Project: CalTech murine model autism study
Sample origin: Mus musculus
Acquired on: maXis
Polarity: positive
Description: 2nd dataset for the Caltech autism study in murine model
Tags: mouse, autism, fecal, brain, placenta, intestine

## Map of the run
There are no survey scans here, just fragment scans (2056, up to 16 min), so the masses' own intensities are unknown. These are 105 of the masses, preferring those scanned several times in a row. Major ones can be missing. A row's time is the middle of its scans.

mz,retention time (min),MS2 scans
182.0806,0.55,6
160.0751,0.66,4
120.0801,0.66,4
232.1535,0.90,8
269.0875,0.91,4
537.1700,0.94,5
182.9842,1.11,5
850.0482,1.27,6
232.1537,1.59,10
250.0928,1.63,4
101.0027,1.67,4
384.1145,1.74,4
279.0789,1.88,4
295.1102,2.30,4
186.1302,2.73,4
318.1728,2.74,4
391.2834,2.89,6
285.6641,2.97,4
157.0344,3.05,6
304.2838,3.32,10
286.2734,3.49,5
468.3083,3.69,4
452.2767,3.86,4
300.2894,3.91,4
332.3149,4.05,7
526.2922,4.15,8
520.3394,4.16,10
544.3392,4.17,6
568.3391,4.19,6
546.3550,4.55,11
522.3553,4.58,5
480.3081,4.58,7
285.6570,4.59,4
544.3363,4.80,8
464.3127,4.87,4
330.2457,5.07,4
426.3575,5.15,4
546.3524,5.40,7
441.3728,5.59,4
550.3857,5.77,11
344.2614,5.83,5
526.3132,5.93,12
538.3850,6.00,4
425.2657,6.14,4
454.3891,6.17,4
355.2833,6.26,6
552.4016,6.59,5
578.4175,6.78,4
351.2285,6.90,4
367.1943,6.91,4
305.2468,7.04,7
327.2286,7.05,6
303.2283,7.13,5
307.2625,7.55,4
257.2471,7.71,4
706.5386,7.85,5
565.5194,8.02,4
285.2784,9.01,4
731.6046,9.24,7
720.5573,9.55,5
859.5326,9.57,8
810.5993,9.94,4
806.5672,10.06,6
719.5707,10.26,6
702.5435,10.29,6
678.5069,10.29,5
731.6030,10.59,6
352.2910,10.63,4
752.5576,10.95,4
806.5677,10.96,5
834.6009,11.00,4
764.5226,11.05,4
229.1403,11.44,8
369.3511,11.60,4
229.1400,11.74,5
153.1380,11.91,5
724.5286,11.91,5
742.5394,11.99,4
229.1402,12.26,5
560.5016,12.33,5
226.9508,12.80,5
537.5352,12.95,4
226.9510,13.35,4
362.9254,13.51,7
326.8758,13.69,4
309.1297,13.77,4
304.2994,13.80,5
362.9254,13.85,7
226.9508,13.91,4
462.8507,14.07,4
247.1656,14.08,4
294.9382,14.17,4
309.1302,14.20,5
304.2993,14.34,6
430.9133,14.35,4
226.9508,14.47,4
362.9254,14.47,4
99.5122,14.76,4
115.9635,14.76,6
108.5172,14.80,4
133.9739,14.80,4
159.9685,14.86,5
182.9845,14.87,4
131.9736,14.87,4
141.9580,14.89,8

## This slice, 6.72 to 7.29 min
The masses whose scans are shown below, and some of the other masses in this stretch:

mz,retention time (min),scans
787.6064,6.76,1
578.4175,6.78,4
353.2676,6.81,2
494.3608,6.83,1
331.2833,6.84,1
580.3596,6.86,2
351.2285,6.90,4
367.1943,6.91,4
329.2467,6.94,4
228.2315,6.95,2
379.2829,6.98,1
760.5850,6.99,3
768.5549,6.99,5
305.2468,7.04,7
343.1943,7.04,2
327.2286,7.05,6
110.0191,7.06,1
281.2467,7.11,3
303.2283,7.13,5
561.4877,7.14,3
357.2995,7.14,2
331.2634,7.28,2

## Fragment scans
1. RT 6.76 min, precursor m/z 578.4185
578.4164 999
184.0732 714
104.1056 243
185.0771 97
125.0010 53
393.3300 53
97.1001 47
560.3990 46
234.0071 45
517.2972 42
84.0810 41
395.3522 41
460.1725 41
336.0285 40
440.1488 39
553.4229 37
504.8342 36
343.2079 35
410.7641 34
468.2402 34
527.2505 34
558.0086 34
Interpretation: [M+H]+ of LPC 22:1, C30H60NO7P (rule-based lipid annotation).
Peak formulas, by exact mass: 84.0810 C5H10N+; 97.1001 C7H13+; 104.1056 C5H14NO+; 184.0732 C5H15NO4P+; 578.4164 C30H61NO7P+ precursor

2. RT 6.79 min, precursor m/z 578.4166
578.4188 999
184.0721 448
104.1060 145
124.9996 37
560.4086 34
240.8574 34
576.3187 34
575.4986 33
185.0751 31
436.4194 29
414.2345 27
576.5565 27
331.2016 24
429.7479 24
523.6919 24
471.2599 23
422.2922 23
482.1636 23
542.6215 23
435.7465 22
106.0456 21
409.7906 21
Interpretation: lysophosphatidylcholine; LPC 22:1; C30H60NO7P; [M+H]+.
Peak formulas, by exact mass: 104.1060 C5H14NO+; 124.9996 C2H6O4P+; 184.0721 C5H15NO4P+; 331.2016 C17H32O4P+; 578.4188 C30H61NO7P+ precursor

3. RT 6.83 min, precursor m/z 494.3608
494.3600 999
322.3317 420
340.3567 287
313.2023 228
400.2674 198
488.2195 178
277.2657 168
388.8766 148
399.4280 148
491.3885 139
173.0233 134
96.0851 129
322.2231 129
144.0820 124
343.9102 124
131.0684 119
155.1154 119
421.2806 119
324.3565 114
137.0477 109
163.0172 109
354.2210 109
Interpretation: Best ion formula, uncertain: C25H53NO6P+. This scan alone may not settle the call.

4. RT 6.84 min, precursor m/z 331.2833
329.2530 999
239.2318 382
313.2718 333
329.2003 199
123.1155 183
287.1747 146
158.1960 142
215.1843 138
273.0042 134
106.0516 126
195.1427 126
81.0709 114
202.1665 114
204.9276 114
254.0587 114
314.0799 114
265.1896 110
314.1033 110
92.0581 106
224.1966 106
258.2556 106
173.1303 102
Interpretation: Best ion formula, uncertain: C19H39O4+. Some main peaks are unassigned, so the spectrum may be mixed.

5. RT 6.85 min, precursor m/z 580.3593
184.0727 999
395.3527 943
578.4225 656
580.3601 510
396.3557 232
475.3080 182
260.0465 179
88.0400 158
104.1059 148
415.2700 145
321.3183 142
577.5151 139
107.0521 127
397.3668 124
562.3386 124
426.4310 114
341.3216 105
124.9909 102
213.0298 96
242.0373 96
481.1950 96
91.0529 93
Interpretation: Tentatively the lipid LPS 22:1 (C28H54NO9P, [M+H]+).

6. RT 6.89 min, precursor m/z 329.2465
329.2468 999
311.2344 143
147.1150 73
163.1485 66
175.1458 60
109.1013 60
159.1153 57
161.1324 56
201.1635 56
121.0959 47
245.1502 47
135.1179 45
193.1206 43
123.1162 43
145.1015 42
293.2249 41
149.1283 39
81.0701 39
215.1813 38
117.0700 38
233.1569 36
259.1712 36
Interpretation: The ion is C22H33O2+. This scan alone may not settle the call.

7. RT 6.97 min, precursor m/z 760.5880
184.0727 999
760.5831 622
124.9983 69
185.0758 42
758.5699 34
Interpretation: Level 3: PC 34:1 | C42H82NO8P | [M+H]+.
Peak formulas, by exact mass: 124.9983 C2H6O4P+; 184.0727 C5H15NO4P+; 760.5831 C42H83NO8P+ precursor

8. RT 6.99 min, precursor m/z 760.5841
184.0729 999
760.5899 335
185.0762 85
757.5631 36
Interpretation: Level 3: PC 34:1 | C42H82NO8P | [M+H]+.
Peak formulas, by exact mass: 184.0729 C5H15NO4P+; 760.5899 C42H83NO8P+ precursor

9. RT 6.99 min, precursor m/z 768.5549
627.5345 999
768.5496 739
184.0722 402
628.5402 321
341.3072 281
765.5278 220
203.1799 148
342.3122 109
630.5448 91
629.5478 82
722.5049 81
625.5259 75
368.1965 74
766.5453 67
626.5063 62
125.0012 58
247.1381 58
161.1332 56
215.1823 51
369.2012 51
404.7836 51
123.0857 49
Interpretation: The ion is C43H79NO8P+. Estimated probability 0.97. Likely class: Glycerophospholipids.
Peak formulas, by exact mass: 184.0722 C5H15NO4P+; 341.3072 C24H39N+•; 368.1965 C19H31NO4P+; 369.2012 C16H34O7P+; 625.5259 C38H74O4P+ (loss of C5H5NO4); 627.5345 C41H71O4+ (loss of C2H8NO4P); 629.5478 C41H73O4+ (loss of C2H6NO4P); 722.5049 C41H73NO7P+ (loss of C2H6O); 768.5496 C43H79NO8P+ precursor

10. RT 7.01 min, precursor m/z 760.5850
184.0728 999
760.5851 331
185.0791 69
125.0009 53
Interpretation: Lipid: PC 34:1 (C42H82NO8P, [M+H]+).
Peak formulas, by exact mass: 184.0728 C5H15NO4P+; 760.5851 C42H83NO8P+ precursor

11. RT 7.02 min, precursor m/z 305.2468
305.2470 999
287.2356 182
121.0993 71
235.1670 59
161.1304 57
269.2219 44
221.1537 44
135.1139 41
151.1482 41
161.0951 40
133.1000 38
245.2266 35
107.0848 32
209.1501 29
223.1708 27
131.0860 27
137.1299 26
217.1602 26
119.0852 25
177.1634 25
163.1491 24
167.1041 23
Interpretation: The ion is C20H33O2+. Estimated probability 1.00.
Peak formulas, by exact mass: 107.0848 C8H11+ (loss of C12H22O2); 119.0852 C9H11+ (loss of C11H22O2); 133.1000 C10H13+ (loss of C10H20O2); 151.1482 C11H19+ (loss of C9H14O2); 161.0951 C11H13O+ (loss of C9H20O); 177.1634 C13H21+ (loss of C7H12O2); 221.1537 C14H21O2+ (loss of C6H12); 235.1670 C15H23O2+ (loss of C5H10); 245.2266 C18H29+ (loss of C2H4O2); 287.2356 C20H31O+ (loss of H2O); 305.2470 C20H33O2+ precursor

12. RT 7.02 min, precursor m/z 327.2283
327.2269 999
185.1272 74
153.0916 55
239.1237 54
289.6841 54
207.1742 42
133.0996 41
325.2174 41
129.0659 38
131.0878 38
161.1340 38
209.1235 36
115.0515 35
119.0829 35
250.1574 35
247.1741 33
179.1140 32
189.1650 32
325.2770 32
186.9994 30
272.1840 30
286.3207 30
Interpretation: Best ion formula, uncertain: C20H32NaO2+. This scan alone may not settle the call.

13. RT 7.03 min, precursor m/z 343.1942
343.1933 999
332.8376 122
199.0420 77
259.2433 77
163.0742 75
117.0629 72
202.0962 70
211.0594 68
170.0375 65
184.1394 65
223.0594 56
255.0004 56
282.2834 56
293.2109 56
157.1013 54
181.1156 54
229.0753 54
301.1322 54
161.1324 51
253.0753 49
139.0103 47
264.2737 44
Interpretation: By mass alone: 161.1324 C12H17+, 157.1013 C12H13+.

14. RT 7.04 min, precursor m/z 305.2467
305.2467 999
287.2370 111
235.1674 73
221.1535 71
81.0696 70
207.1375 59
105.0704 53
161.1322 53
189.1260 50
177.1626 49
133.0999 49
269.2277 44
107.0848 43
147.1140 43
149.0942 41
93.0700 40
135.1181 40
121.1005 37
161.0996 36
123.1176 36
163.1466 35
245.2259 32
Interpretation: The ion is C20H33O2+. This scan alone may not settle the call. Estimated probability 0.98.
Peak formulas, by exact mass: 81.0696 C6H9+; 93.0700 C7H9+; 107.0848 C8H11+ (loss of C12H22O2); 121.1005 C9H13+ (loss of C11H20O2); 133.0999 C10H13+ (loss of C10H20O2); 161.1322 C12H17+ (loss of C8H16O2); 163.1466 C12H19+ (loss of C8H14O2); 177.1626 C13H21+ (loss of C7H12O2); 189.1260 C13H17O+ (loss of C7H16O); 207.1375 C13H19O2+ (loss of C7H14); 221.1535 C14H21O2+ (loss of C6H12); 235.1674 C15H23O2+ (loss of C5H10); 245.2259 C18H29+ (loss of C2H4O2); 287.2370 C20H31O+ (loss of H2O); 305.2467 C20H33O2+ precursor

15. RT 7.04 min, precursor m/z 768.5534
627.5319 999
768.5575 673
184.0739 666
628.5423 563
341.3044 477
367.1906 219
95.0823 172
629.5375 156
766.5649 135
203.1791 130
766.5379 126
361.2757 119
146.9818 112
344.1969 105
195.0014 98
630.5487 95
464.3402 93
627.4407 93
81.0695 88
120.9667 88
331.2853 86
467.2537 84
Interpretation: Mass differences fit C2H8NO4P to 627.5319. By mass alone: 81.0695 C6H9+.

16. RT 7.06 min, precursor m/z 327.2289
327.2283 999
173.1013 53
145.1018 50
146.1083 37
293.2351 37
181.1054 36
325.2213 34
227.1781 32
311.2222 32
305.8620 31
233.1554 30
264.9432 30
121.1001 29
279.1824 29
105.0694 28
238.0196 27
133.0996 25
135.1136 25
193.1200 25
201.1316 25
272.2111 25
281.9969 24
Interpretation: Best ion formula, uncertain: C20H32NaO2+.

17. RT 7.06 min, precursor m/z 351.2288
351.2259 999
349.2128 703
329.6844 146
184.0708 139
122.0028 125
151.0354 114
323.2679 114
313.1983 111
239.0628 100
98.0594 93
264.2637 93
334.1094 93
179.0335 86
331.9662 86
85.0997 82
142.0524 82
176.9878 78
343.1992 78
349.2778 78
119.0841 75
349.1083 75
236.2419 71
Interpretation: The ion is C22H32NaO2+. This ion alone may not settle the call.

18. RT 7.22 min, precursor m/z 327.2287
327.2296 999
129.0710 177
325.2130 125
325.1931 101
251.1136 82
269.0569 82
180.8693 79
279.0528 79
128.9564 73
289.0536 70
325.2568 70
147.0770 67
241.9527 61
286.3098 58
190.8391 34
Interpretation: Best ion formula, uncertain: C20H32NaO2+. This ion alone may not settle the call.

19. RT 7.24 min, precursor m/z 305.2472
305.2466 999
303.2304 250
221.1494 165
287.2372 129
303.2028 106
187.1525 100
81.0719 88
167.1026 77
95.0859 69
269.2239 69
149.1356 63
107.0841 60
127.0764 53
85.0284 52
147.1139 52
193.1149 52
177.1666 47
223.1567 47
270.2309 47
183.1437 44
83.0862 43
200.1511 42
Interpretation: The ion is C20H33O2+.

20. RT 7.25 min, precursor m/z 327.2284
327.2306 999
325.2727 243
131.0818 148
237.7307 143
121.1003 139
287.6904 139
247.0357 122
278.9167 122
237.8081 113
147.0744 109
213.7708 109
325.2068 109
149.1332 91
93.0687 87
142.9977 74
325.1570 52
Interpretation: By mass alone: 121.1003 C9H13+, 93.0687 C7H9+.

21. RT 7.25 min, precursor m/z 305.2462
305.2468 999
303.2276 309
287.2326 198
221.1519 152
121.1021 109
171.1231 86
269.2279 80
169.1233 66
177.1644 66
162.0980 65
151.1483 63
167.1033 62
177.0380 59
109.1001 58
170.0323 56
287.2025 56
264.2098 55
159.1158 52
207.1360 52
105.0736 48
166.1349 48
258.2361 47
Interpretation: The ion is C20H33O2+.

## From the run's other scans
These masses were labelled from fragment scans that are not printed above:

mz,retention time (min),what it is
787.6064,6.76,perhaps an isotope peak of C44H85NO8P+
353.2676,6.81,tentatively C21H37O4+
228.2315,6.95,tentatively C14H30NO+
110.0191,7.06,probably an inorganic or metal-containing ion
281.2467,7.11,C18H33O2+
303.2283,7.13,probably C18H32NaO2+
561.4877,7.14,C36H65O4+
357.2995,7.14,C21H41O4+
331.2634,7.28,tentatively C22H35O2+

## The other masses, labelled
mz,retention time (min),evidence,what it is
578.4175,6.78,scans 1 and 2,"LPC 22:1, C30H60NO7P [M+H]+"
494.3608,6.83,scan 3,tentatively C25H53NO6P+
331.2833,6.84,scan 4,tentatively C19H39O4+ (the spectrum may be mixed)
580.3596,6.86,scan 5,"tentatively LPS 22:1, C28H54NO9P [M+H]+"
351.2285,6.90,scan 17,probably C22H32NaO2+
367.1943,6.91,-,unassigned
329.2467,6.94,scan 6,probably C22H33O2+
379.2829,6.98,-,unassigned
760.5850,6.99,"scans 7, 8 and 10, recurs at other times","PC 34:1, C42H82NO8P [M+H]+ (perhaps background, or a peak's tail)"
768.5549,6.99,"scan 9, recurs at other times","C43H79NO8P+ (perhaps background, or a peak's tail)"
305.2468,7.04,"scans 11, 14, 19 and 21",C20H33O2+
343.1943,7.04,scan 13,unassigned
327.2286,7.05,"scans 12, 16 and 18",tentatively C20H32NaO2+